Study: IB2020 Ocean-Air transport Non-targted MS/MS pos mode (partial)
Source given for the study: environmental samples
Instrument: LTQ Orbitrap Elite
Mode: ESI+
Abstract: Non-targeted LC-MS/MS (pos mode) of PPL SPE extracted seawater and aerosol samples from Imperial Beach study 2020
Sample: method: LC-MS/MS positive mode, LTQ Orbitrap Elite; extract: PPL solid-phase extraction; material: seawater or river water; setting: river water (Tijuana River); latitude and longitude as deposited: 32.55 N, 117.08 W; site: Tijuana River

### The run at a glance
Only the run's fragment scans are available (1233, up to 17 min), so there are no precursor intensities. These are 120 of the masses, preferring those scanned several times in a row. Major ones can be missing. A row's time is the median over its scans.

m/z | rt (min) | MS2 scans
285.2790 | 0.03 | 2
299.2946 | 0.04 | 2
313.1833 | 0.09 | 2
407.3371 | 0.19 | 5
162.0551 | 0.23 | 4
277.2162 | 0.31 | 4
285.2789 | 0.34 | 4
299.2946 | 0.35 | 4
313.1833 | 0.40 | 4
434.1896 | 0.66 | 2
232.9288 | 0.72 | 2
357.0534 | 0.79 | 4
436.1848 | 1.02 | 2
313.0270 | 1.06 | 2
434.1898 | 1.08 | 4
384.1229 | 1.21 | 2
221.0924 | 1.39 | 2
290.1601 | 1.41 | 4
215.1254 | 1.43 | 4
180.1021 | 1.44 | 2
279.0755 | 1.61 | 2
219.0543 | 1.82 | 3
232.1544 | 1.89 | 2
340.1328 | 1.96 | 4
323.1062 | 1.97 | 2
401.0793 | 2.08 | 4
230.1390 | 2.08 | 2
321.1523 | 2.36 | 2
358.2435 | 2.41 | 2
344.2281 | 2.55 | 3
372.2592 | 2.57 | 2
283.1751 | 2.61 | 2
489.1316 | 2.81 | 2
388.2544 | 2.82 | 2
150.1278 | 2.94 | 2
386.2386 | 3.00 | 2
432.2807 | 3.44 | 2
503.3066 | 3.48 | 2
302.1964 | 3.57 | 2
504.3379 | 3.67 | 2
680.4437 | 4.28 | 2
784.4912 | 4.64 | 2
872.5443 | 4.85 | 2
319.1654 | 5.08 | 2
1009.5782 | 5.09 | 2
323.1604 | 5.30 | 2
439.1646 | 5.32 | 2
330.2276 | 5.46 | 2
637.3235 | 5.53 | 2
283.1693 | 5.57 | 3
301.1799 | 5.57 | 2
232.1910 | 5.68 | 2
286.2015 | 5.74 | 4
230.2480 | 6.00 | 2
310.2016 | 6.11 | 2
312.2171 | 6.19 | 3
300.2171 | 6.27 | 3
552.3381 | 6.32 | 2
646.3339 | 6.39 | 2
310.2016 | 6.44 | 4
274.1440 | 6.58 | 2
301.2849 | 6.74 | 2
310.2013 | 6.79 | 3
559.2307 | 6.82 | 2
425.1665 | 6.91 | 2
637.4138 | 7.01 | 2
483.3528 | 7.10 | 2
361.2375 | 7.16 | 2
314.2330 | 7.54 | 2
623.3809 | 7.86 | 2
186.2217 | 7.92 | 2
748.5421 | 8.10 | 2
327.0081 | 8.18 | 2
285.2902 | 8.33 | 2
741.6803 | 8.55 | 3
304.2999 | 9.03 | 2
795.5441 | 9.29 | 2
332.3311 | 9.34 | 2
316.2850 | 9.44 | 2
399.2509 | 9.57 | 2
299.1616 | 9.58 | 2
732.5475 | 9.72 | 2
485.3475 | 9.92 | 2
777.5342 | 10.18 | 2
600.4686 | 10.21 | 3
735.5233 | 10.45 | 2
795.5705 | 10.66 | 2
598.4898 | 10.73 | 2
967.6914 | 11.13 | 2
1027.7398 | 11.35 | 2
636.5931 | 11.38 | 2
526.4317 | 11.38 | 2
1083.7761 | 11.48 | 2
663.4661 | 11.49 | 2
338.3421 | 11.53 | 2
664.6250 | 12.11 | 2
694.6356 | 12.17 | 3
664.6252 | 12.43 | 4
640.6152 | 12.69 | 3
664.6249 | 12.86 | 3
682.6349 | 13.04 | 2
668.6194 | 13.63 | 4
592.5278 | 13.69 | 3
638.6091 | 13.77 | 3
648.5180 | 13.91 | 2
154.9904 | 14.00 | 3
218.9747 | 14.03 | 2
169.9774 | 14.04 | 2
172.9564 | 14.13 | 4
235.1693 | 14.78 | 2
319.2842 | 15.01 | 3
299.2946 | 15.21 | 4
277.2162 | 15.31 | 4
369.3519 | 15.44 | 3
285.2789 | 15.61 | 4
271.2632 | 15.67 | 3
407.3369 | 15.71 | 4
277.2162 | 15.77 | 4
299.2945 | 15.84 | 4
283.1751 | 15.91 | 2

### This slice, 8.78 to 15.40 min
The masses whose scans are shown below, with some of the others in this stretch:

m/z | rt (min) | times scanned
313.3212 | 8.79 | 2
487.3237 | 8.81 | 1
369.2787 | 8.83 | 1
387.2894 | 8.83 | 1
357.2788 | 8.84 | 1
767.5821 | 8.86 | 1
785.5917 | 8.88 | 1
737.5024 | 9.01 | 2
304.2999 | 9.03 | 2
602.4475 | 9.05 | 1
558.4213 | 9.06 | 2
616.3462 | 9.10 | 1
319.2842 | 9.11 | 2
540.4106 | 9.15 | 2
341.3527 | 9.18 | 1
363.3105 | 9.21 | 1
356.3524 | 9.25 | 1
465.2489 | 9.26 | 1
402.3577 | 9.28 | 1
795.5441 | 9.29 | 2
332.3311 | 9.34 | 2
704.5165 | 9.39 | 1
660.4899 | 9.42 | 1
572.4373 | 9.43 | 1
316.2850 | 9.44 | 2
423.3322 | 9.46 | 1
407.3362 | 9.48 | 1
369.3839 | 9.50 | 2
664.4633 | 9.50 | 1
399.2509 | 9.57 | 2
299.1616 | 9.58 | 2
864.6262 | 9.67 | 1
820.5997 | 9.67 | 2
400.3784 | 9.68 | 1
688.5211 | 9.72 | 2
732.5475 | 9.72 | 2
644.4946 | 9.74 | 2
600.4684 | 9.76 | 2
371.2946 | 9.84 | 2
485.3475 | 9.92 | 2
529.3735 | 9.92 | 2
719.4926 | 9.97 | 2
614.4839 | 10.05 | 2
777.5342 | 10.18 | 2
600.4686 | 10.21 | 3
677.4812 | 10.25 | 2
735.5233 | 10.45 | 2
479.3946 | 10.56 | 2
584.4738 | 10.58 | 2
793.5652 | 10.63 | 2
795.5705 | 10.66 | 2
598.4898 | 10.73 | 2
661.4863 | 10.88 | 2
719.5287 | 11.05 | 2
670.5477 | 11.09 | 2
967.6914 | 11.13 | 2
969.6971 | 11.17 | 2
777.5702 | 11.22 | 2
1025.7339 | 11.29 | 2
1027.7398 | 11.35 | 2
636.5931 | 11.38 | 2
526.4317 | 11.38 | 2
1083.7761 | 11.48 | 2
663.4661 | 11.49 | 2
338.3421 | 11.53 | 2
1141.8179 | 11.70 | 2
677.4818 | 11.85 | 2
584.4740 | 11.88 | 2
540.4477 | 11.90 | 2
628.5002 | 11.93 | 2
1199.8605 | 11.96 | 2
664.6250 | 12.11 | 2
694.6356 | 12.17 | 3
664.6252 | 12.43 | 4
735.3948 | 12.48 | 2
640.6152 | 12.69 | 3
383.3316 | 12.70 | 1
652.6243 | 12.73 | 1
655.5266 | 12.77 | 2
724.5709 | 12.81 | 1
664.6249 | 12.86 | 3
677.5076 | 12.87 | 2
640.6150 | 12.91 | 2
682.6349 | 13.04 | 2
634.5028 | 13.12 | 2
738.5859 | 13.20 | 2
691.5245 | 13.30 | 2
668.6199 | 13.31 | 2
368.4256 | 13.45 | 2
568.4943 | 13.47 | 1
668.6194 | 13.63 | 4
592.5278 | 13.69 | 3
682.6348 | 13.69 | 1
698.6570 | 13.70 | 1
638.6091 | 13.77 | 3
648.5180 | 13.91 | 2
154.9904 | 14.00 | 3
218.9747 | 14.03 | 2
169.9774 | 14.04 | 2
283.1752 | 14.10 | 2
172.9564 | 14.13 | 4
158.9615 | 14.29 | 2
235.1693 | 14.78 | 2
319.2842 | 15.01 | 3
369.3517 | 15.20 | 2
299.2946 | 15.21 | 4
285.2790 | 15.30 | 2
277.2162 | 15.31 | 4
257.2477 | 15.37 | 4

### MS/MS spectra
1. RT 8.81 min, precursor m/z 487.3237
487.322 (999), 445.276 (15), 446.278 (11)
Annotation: Best ion formula, uncertain: C24H48NaO8+.
Peaks:
- 445.276 C21H42NaO8+ (C3H6 lost)
- 487.322 C24H48NaO8+ precursor

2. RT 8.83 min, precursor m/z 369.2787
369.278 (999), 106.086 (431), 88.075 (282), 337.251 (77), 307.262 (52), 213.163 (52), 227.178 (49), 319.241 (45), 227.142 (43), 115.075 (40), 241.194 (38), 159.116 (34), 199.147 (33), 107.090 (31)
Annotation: Best ion formula, uncertain: C25H37O2+. A better scan would help confirm this.

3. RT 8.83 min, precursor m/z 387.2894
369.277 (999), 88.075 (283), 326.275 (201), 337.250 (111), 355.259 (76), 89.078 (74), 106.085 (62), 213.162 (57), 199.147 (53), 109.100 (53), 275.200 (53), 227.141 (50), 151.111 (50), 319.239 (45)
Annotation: Best ion formula, uncertain: C25H39O3+. A better scan would help confirm this.
Peaks:
- 109.100 C8H13+
- 151.111 C10H15O+
- 199.147 C15H19+
- 213.162 C16H21+
- 227.141 C16H19O+
- 275.200 C18H27O2+
- 337.250 C24H33O+
- 369.277 C25H37O2+ (H2O lost)

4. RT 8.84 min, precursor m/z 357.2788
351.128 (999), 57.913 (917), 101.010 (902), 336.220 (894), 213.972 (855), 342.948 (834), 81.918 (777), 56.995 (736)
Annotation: Ion formula C24H37O2+; adduct and structure open. A better scan would help confirm this.

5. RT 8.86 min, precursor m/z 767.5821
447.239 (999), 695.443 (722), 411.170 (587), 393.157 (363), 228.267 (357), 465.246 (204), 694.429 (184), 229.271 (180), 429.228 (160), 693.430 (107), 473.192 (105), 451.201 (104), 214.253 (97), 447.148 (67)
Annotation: Best ion formula, uncertain: C48H79O7+. This ion alone may not settle the call.

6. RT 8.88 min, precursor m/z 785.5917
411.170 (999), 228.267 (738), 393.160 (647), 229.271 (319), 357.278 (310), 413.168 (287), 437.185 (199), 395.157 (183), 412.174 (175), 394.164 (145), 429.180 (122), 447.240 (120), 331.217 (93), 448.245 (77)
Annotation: Ion formula C48H81O8+; adduct and structure open. A better scan would help confirm this. Some main peaks are unassigned, so the spectrum may be mixed.

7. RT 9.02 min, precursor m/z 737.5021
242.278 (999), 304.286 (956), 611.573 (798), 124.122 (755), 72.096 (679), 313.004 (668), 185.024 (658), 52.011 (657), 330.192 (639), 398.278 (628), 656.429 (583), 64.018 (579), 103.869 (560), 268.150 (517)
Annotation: Ion formula C36H74NaO13+; adduct and structure open. This ion alone may not settle the call. Some main peaks are unassigned, so the spectrum may be mixed.

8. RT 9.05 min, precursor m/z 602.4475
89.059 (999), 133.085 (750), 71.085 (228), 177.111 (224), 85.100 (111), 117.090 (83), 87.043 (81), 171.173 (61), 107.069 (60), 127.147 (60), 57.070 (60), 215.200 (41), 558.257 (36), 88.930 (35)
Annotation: [M+NH4]+ of C29H60O11; best candidate, uncertain: CCCCCCCCCOCCOCCOCCOCCOCCOCCOCCOCCOCCOCCO. Class: Organooxygen compounds.
Ranked candidates for C29H60O11 [M+NH4]+:
- CCCCCCCCCOCCOCCOCCOCCOCCOCCOCCOCCOCCOCCO, p=0.59
- not listed, p=0.41
Peaks:
- 57.070 C4H9+
- 71.085 C5H11+
- 85.100 C6H13+
- 87.043 C4H7O2+
- 89.059 C4H9O2+
- 107.069 C4H11O3+
- 117.090 C6H13O2+
- 127.147 C9H19+
- 133.085 C6H13O3+
- 171.173 C11H23O+
- 177.111 C8H17O4+
- 215.200 C13H27O2+

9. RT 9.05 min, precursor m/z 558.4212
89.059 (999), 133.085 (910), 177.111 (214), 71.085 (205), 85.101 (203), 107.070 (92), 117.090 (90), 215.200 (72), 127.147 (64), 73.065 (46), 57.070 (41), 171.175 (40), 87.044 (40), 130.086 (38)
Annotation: [M+NH4]+ of C27H56O10; best candidate, uncertain: CCCCCCCCCOCCOCCOCCOCCOCCOCCOCCOCCOCCO.
Ranked candidates for C27H56O10 [M+NH4]+:
- CCCCCCCCCOCCOCCOCCOCCOCCOCCOCCOCCOCCO, p=0.54
- not listed, p=0.46
Peaks:
- 57.070 C4H9+
- 71.085 C5H11+
- 73.065 C4H9O+
- 85.101 C6H13+
- 87.044 C4H7O2+
- 89.059 C4H9O2+
- 107.070 C4H11O3+
- 117.090 C6H13O2+
- 127.147 C9H19+
- 133.085 C6H13O3+
- 177.111 C8H17O4+
- 215.200 C13H27O2+

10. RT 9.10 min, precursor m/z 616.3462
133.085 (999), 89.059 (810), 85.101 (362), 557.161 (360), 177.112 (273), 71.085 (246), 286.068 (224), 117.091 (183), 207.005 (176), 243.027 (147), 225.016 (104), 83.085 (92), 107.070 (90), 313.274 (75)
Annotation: C27H55NO12P+; most likely C27H54NO12P as [M+H]+. No structure assigned. A better scan would help confirm this.
Peaks:
- 71.085 C5H11+
- 83.085 C6H11+
- 85.101 C6H13+
- 89.059 C4H9O2+
- 107.070 C4H11O3+
- 117.091 C6H13O2+
- 133.085 C6H13O3+
- 177.112 C8H17O4+
- 207.005 C6H8O6P+
- 243.027 C13H7O5+
- 286.068 C8H17NO8P+

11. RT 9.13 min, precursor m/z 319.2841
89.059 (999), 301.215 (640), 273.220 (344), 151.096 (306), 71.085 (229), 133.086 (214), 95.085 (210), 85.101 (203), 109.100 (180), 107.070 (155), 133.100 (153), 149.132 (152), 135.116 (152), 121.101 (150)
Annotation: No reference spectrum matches. No formula scored well. Low-mass fragments fit 151.096 C6H15O4+, 133.086 C6H13O3+, 109.100 C8H13+, 107.070 C4H11O3+, 95.085 C7H11+, 89.059 C4H9O2+, 85.101 C6H13+, 71.085 C5H11+.

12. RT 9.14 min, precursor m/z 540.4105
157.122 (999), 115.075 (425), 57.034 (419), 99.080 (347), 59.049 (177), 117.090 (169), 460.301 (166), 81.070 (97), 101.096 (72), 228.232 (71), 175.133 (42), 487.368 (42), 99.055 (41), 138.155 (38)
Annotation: C27H58NO9+; most likely C27H54O9 as [M+NH4]+. No structure assigned. Class: Organooxygen compounds.
Ranked candidates for C27H54O9 [M+NH4]+:
- C=CCOCC(C)OCC(C)OCC(C)OCC(C)OCC(C)OCC(C)OCC(C)OCC(C)O (in silico), p=0.19
- C=CCOC(C)COC(C)COC(C)COC(C)COC(C)COC(C)COC(C)COC(C)CO (in silico), p=0.03
- not listed, p=0.78
Peaks:
- 57.034 C3H5O+
- 59.049 C3H7O+
- 81.070 C6H9+
- 99.080 C6H11O+
- 101.096 C6H13O+
- 115.075 C6H11O2+
- 117.090 C6H13O2+
- 157.122 C9H17O2+

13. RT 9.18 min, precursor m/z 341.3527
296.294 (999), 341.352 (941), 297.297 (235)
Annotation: Likely N-[3-(dimethylamino)propyl]hexadecanamide, CCCCCCCCCCCCCCCC(=O)NCCCN(C)C or a close isomer (C21H44N2O, [M+H]+). Class: Fatty Acyls.
Peaks:
- 296.294 C19H38NO+ (C2H7N lost)
- 341.352 C21H45N2O+ precursor

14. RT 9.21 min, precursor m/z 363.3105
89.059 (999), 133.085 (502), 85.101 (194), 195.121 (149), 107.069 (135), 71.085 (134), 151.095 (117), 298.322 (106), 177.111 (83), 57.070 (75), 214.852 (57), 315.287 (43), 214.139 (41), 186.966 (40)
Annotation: [M+H]+ of C20H42O5; a weak lead is 3,6,9,12-Tetraoxatetracosan-1-ol, CCCCCCCCCCCCOCCOCCOCCOCCO or something close to it. Class: Organooxygen compounds.
Peaks:
- 57.070 C4H9+
- 71.085 C5H11+
- 85.101 C6H13+
- 107.069 C4H11O3+
- 151.095 C6H15O4+
- 195.121 C8H19O5+

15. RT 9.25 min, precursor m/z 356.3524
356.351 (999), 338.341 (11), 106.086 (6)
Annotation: Ion formula C22H46NO2+; adduct and structure open.
Peaks:
- 106.086 C4H12NO2+
- 338.341 C22H44NO+ (H2O lost)
- 356.351 C22H46NO2+ precursor

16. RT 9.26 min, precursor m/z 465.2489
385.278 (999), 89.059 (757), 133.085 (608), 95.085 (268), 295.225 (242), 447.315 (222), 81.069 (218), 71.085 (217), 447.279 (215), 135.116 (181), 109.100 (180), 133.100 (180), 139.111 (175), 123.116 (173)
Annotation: Best ion formula, uncertain: C25H37O8+.
Peaks:
- 71.085 C5H11+
- 81.069 C6H9+
- 89.059 C4H9O2+
- 95.085 C7H11+
- 109.100 C8H13+
- 123.116 C9H15+
- 133.085 C6H13O3+
- 133.100 C10H13+
- 135.116 C10H15+
- 139.111 C9H15O+
- 295.225 C18H31O3+

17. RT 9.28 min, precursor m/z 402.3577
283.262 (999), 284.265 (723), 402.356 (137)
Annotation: Likely 2-hexadecanoyloxyethyl-bis(2-hydroxyethyl)-methylazanium, CCCCCCCCCCCCCCCC(=O)OCC[N+](C)(CCO)CCO or a close isomer (C23H48NO4, [M]+).
Peaks:
- 283.262 C18H35O2+
- 402.356 C23H48NO4+ precursor

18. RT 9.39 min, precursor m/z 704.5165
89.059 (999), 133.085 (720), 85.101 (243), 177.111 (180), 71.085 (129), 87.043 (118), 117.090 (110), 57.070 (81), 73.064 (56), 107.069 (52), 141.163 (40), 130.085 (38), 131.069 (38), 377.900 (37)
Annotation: [M+NH4]+ of C34H70O13; a weak lead is CCCCCCCCCCOCCOCCOCCOCCOCCOCCOCCOCCOCCOCCOCCOCCO or something close to it.
Peaks:
- 57.070 C4H9+
- 71.085 C5H11+
- 73.064 C4H9O+
- 85.101 C6H13+
- 87.043 C4H7O2+
- 89.059 C4H9O2+
- 107.069 C4H11O3+
- 117.090 C6H13O2+
- 133.085 C6H13O3+
- 141.163 C10H21+
- 177.111 C8H17O4+

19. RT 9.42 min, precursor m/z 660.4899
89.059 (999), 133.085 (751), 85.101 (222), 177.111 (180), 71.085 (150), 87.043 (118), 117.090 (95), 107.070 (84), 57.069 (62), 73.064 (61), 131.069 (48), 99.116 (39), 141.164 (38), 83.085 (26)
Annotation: [M+NH4]+ of C32H66O12; a weak lead is CCCCCCCCCCOCCOCCOCCOCCOCCOCCOCCOCCOCCOCCOCCO or something close to it. Class: Organooxygen compounds.
Peaks:
- 57.069 C4H9+
- 71.085 C5H11+
- 73.064 C4H9O+
- 85.101 C6H13+
- 87.043 C4H7O2+
- 89.059 C4H9O2+
- 107.070 C4H11O3+
- 117.090 C6H13O2+
- 131.069 C6H11O3+
- 133.085 C6H13O3+
- 177.111 C8H17O4+

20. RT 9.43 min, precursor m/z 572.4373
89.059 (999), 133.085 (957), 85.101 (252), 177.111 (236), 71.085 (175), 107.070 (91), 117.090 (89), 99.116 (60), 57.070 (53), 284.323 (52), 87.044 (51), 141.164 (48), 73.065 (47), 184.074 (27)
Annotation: [M+NH4]+ of C28H58O10; a weak lead is CCCCCCCCCCOCCOCCOCCOCCOCCOCCOCCOCCOCCO or something close to it. Class: Organooxygen compounds.
Peaks:
- 57.070 C4H9+
- 71.085 C5H11+
- 73.065 C4H9O+
- 85.101 C6H13+
- 87.044 C4H7O2+
- 89.059 C4H9O2+
- 99.116 C7H15+
- 107.070 C4H11O3+
- 117.090 C6H13O2+
- 133.085 C6H13O3+
- 141.164 C10H21+
- 177.111 C8H17O4+

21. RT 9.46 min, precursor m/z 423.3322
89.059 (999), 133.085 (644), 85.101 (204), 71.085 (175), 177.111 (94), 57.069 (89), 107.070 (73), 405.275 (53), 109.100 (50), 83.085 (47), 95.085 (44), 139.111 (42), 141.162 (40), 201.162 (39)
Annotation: [M+H]+ of C22H46O7; a weak lead is CCCCCCCCCCOCCOCCOCCOCCOCCOCCO or something close to it. Class: Organooxygen compounds.
Peaks:
- 57.069 C4H9+
- 71.085 C5H11+
- 83.085 C6H11+
- 85.101 C6H13+
- 89.059 C4H9O2+
- 95.085 C7H11+
- 107.070 C4H11O3+
- 109.100 C8H13+
- 133.085 C6H13O3+
- 139.111 C9H15O+
- 141.162 C10H21+
- 177.111 C8H17O4+

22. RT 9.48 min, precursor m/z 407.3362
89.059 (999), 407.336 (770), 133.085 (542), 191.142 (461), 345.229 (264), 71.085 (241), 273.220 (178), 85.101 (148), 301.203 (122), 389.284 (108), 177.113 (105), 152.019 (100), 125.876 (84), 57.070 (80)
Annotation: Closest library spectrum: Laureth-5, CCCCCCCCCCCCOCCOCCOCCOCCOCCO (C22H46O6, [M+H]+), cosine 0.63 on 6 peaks; too weak to name it. Formula candidates: C22H47O6+ 0.53. The first would be C22H46O6 as [M+H]+. If C22H47O6+: assigned product ions: 191.142 C13H19O+, 85.101 C6H13+, 71.085 C5H11+, 57.070 C4H9+.

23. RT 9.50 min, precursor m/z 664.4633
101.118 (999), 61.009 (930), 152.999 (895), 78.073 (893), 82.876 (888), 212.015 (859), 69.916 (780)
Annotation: Ion formula C34H66NO11+; adduct and structure open. A better scan would help confirm this.

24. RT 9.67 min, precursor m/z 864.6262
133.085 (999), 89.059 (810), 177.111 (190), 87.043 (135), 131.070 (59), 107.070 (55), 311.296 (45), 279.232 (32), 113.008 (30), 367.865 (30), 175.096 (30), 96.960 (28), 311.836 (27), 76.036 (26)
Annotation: [M+NH4]+ of C42H86O16; a weak lead is CCCCCCCCCCCCOCCOCCOCCOCCOCCOCCOCCOCCOCCOCCOCCOCCOCCOCCOCCO or something close to it.
Peaks:
- 87.043 C4H7O2+
- 89.059 C4H9O2+
- 107.070 C4H11O3+
- 131.070 C6H11O3+
- 133.085 C6H13O3+
- 177.111 C8H17O4+

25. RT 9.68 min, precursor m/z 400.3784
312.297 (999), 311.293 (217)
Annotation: Best ion formula, uncertain: C24H50NO3+. Some main peaks are unassigned, so the spectrum may be mixed.

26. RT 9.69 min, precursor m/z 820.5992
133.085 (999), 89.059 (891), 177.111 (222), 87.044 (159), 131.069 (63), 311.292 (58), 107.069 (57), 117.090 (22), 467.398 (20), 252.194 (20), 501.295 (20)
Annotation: Best ion formula, uncertain: C40H86NO15+.
Ranked candidates for C40H82O15 [M+NH4]+:
- CCCCCCCCCCCCOCCOCCOCCOCCOCCOCCOCCOCCOCCOCCOCCOCCOCCOCCO, p=0.50
- not listed, p=0.50
Peaks:
- 87.044 C4H7O2+
- 89.059 C4H9O2+
- 107.069 C4H11O3+
- 131.069 C6H11O3+
- 133.085 C6H13O3+
- 177.111 C8H17O4+
- 311.292 C20H39O2+

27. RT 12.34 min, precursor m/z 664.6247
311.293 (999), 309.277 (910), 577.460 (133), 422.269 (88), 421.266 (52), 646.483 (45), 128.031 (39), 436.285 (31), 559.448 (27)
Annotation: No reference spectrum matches. Formula candidates: C42H82NO4+ 0.71. If C42H82NO4+: assigned ions: 311.293 C20H39O2+, 309.277 C20H37O2+.

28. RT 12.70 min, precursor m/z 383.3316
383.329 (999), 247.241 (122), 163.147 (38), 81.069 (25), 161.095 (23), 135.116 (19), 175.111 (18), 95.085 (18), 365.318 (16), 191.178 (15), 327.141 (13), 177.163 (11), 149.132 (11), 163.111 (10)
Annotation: [M+H]+ of C27H42O; best candidate, uncertain: CC(C)CCCC(C)C1CCC2C3=CC=C4CC(=O)CCC4(C)C3CCC21C.
Ranked candidates for C27H42O [M+H]+:
- CC(C)CCCC(C)C1CCC2C3=CC=C4CC(=O)CCC4(C)C3CCC21C, p=0.63
- 3,5-cholestadien-7-one, CC(C)CCCC(C)C1CCC2C3C(=O)C=C4C=CCCC4(C)C3CCC12C, p=0.10
- not listed, p=0.27
Peaks:
- 81.069 C6H9+
- 95.085 C7H11+
- 135.116 C10H15+
- 149.132 C11H17+
- 161.095 C11H13O+
- 163.111 C11H15O+
- 163.147 C12H19+
- 175.111 C12H15O+
- 177.163 C13H21+
- 191.178 C14H23+
- 247.241 C18H31+
- 365.318 C27H41+ (H2O lost)
- 383.329 C27H43O+ precursor

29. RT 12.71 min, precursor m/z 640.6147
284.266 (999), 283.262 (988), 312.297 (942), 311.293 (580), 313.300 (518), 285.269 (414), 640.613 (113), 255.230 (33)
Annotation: Best ion formula, uncertain: C40H80NO4+. What was isolated is the M+2 isotope of that ion.

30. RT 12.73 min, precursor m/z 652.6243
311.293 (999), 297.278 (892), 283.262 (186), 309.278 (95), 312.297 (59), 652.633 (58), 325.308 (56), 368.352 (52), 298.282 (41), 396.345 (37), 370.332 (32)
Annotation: Best ion formula, uncertain: C41H82NO4+.
Peaks:
- 283.262 C18H35O2+
- 297.278 C19H37O2+
- 309.278 C20H37O2+
- 311.293 C20H39O2+
- 325.308 C21H41O2+

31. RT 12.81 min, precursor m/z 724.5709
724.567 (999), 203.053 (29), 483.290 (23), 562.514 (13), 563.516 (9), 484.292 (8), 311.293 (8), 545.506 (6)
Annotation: Probably HexCer 34:0;O2, C40H79NO8, as [M+Na]+.
Peaks:
- 203.053 C6H12NaO6+
- 311.293 C20H39O2+
- 483.290 C24H44NaO8+
- 562.514 C34H69NNaO3+
- 724.567 C40H79NNaO8+ precursor

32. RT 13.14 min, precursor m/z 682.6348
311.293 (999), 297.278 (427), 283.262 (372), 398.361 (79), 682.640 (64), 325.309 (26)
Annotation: Best ion formula, uncertain: C42H84NO5+.
Peaks:
- 283.262 C18H35O2+
- 297.278 C19H37O2+
- 311.293 C20H39O2+
- 398.361 C24H48NO3+

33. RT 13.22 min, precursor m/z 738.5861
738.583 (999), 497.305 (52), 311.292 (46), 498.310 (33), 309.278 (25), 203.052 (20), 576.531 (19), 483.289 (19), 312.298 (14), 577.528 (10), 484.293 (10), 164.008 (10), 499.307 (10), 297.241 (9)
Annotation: A weak lead: HexCer 35:0;O2, C41H81NO8, [M+Na]+.
Peaks:
- 203.052 C6H12NaO6+
- 297.241 C18H33O3+
- 309.278 C20H37O2+
- 311.292 C20H39O2+
- 497.305 C25H46NaO8+
- 576.531 C35H71NNaO3+
- 738.583 C41H81NNaO8+ precursor

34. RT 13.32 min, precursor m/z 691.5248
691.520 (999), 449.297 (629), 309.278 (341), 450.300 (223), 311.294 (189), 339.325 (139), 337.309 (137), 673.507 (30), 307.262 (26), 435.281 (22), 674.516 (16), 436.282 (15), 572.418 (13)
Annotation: C38H72N2NaO7+; most likely C38H72N2O7 as [M+Na]+. No structure assigned.
Ranked candidates for C38H72N2O7 [M+Na]+:
- CC(C)CCCCCCCCCCCC(=O)OC(CCCCCCCCCCCC(C)C)CC(=O)NCCC(=O)NC(CO)C(=O)O, p=0.10
- COC(=O)C(CO)NC(=O)CNC(=O)CC(CCCCCCCCCCCC(C)C)OC(=O)CCCCCCCCCCCC(C)C (in silico), p=0.10
- CC(C)CCCCCCCCCCCC(=O)OC(CCCCCCCCCCCC(C)C)CC(=O)NCC(=O)NC(C(=O)O)C(C)O, p=0.04
- CC(C)CCCCCCCCCCCCC(CC(=O)NCC(=O)NC(CO)C(=O)O)OC(=O)CCCCCCCCCCCC(C)C (in silico), p=0.03
- not listed, p=0.73
Peaks:
- 307.262 C20H35O2+
- 309.278 C20H37O2+
- 311.294 C20H39O2+
- 337.309 C22H41O2+
- 339.325 C22H43O2+
- 449.297 C23H42N2NaO5+
- 673.507 C38H70N2NaO6+ (H2O lost)
- 691.520 C38H72N2NaO7+ precursor

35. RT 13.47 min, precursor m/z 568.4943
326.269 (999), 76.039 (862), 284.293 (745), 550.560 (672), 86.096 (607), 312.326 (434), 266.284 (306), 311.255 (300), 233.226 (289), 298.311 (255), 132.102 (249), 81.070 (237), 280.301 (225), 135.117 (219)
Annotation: Best ion formula, uncertain: C34H66NO5+.
Ranked candidates for C34H65NO5 [M+H]+:
- CC(C)CCCCCCCCCCCC(=O)OC(CCCCCCCCCCCC(C)C)CC(=O)NCC(=O)O, p=0.15
- CCCCCCCCCCCCCCC(CC(=O)NCC(=O)O)OC(=O)CCCCCCCCCCCC(C)C, p=0.03
- not listed, p=0.82
Peaks:
- 76.039 C2H6NO2+
- 81.070 C6H9+
- 86.096 C5H12N+
- 132.102 C6H14NO2+
- 135.117 C10H15+
- 284.293 C18H38NO+
- 312.326 C20H42NO+
- 326.269 C19H36NO3+

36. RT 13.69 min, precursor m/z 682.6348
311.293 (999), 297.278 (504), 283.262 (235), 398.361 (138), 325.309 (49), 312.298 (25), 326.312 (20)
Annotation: Best ion formula, uncertain: C42H84NO5+.
Peaks:
- 283.262 C18H35O2+
- 297.278 C19H37O2+
- 311.293 C20H39O2+
- 325.309 C21H41O2+
- 398.361 C24H48NO3+

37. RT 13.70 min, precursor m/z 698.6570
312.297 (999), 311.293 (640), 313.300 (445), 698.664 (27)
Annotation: Ion formula C43H86NO5+; adduct and structure open. What was isolated is the M+2 isotope of that ion.

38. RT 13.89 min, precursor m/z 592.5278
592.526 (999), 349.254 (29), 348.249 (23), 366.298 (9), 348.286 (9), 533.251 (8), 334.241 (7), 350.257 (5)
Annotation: Ion formula C35H71NNaO4+; adduct and structure open. This ion alone may not settle the call.

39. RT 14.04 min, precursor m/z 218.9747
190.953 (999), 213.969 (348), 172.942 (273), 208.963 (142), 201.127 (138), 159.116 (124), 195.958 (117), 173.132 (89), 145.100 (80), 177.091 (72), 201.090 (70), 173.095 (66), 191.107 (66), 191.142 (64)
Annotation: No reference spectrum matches. No formula scored well.

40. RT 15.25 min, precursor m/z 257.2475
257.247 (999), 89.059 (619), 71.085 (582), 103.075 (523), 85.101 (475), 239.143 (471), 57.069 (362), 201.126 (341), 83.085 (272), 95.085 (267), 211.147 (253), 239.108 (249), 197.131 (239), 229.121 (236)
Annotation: Ion formula C16H33O2+; adduct and structure open.

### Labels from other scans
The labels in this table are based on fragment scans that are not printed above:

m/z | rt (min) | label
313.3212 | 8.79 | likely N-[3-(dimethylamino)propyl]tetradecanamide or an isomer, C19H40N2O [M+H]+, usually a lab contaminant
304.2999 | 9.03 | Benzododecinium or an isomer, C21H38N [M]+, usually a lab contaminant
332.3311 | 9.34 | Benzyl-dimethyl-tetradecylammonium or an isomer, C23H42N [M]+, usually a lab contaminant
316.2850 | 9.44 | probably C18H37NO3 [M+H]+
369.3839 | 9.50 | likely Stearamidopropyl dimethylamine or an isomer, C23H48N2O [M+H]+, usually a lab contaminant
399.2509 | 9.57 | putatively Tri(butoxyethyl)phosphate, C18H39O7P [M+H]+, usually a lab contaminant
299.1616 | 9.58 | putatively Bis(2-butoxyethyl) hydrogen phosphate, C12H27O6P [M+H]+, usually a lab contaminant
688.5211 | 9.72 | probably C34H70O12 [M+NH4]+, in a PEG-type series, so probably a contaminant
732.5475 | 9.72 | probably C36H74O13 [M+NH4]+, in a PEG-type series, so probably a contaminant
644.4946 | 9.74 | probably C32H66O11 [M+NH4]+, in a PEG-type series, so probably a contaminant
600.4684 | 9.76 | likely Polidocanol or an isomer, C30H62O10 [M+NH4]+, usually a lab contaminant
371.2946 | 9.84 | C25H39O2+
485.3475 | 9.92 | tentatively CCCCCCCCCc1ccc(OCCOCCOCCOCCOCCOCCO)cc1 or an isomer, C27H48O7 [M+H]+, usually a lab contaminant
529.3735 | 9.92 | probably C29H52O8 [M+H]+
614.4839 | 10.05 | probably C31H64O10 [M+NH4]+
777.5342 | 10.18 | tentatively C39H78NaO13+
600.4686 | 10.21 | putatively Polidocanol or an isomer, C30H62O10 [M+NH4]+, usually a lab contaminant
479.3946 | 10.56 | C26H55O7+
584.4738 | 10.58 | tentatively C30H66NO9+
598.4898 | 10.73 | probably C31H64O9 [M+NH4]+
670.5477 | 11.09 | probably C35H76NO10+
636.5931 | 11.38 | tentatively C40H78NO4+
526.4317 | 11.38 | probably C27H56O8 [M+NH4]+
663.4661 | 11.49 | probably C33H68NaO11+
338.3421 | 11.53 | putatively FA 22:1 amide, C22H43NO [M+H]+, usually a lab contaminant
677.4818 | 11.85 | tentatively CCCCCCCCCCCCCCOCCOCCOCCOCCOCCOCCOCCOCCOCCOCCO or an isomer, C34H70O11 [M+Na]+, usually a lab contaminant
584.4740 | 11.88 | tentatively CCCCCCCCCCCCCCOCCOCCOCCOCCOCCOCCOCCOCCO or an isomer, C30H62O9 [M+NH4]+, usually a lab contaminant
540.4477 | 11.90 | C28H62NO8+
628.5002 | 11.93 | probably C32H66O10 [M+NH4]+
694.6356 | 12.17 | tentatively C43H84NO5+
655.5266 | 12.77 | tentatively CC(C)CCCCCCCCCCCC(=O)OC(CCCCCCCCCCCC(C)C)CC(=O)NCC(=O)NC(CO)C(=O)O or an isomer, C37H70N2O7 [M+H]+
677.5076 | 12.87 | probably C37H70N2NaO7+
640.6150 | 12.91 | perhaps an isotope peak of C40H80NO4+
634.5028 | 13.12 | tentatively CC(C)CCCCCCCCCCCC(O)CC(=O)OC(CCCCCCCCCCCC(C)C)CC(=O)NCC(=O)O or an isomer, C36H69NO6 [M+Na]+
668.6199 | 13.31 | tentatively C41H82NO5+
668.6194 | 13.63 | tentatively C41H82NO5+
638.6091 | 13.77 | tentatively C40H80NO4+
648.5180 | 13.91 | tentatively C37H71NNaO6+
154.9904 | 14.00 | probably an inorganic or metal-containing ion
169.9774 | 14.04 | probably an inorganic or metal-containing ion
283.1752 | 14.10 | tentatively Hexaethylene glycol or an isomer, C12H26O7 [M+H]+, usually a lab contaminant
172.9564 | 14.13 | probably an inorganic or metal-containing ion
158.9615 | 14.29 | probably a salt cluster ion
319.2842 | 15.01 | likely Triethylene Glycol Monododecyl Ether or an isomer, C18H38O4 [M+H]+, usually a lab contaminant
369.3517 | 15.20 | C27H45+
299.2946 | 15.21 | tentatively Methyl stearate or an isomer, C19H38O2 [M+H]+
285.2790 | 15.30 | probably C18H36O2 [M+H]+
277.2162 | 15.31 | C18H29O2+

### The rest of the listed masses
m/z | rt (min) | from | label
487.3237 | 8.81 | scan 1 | tentatively C24H48NaO8+
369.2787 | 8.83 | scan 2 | tentatively C25H37O2+
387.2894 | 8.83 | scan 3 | tentatively C25H39O3+
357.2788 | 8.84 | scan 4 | probably C24H37O2+
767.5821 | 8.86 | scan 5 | tentatively C48H79O7+
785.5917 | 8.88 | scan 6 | probably C48H81O8+ (the spectrum may be mixed)
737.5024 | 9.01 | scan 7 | probably C36H74NaO13+ (the spectrum may be mixed)
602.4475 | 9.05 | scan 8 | tentatively CCCCCCCCCOCCOCCOCCOCCOCCOCCOCCOCCOCCOCCO, C29H60O11 [M+NH4]+, usually a lab contaminant
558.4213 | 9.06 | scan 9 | tentatively CCCCCCCCCOCCOCCOCCOCCOCCOCCOCCOCCOCCO, C27H56O10 [M+NH4]+, usually a lab contaminant
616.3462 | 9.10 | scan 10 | probably C27H54NO12P [M+H]+
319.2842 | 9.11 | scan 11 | unknown
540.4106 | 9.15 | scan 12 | probably C27H54O9 [M+NH4]+
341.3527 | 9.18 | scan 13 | likely N-[3-(dimethylamino)propyl]hexadecanamide or an isomer, C21H44N2O [M+H]+, usually a lab contaminant
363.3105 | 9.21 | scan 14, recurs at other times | tentatively 3,6,9,12-Tetraoxatetracosan-1-ol or an isomer, C20H42O5 [M+H]+, usually a lab contaminant (perhaps background, or a peak's tail)
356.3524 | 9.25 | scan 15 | C22H46NO2+
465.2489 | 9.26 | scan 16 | tentatively C25H37O8+
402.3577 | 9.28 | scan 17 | likely 2-hexadecanoyloxyethyl-bis(2-hydroxyethyl)-methylazanium or an isomer, C23H48NO4 [M]+, usually a lab contaminant
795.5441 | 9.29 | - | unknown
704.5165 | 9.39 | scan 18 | tentatively CCCCCCCCCCOCCOCCOCCOCCOCCOCCOCCOCCOCCOCCOCCOCCO or an isomer, C34H70O13 [M+NH4]+, usually a lab contaminant
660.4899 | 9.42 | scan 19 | tentatively CCCCCCCCCCOCCOCCOCCOCCOCCOCCOCCOCCOCCOCCOCCO or an isomer, C32H66O12 [M+NH4]+, usually a lab contaminant
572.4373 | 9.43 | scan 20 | tentatively CCCCCCCCCCOCCOCCOCCOCCOCCOCCOCCOCCOCCO or an isomer, C28H58O10 [M+NH4]+, usually a lab contaminant
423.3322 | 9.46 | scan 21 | tentatively CCCCCCCCCCOCCOCCOCCOCCOCCOCCO or an isomer, C22H46O7 [M+H]+, usually a lab contaminant
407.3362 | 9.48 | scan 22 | unknown
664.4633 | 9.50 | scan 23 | probably C34H66NO11+
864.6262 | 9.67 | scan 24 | tentatively CCCCCCCCCCCCOCCOCCOCCOCCOCCOCCOCCOCCOCCOCCOCCOCCOCCOCCOCCO or an isomer, C42H86O16 [M+NH4]+, usually a lab contaminant
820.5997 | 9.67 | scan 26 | tentatively C40H86NO15+, in a PEG-type series, so probably a contaminant
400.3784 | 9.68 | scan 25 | tentatively C24H50NO3+ (the spectrum may be mixed)
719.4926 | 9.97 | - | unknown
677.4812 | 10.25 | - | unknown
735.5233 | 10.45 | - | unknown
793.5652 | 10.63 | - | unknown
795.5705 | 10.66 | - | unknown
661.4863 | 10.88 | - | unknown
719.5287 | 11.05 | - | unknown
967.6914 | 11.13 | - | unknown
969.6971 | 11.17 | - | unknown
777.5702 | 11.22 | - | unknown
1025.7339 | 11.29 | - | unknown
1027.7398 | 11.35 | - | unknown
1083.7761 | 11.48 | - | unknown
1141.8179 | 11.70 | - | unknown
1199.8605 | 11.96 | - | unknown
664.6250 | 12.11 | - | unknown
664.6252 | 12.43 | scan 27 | unknown
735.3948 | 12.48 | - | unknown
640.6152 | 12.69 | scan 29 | perhaps an isotope peak of C40H80NO4+
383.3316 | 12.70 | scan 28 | tentatively CC(C)CCCC(C)C1CCC2C3=CC=C4CC(=O)CCC4(C)C3CCC21C, C27H42O [M+H]+
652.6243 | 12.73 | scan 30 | tentatively C41H82NO4+
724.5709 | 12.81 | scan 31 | likely HexCer 34:0;O2, C40H79NO8 [M+Na]+
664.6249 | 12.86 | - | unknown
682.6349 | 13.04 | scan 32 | tentatively C42H84NO5+
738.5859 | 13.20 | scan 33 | tentatively HexCer 35:0;O2, C41H81NO8 [M+Na]+
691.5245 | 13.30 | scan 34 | probably C38H72N2O7 [M+Na]+
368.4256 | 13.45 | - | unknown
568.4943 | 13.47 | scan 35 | tentatively C34H66NO5+
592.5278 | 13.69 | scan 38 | probably C35H71NNaO4+
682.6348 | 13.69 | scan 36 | tentatively C42H84NO5+
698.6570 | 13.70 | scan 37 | perhaps an isotope peak of C43H86NO5+
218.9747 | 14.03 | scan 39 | unknown
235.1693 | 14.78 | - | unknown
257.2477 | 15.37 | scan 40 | probably C16H33O2+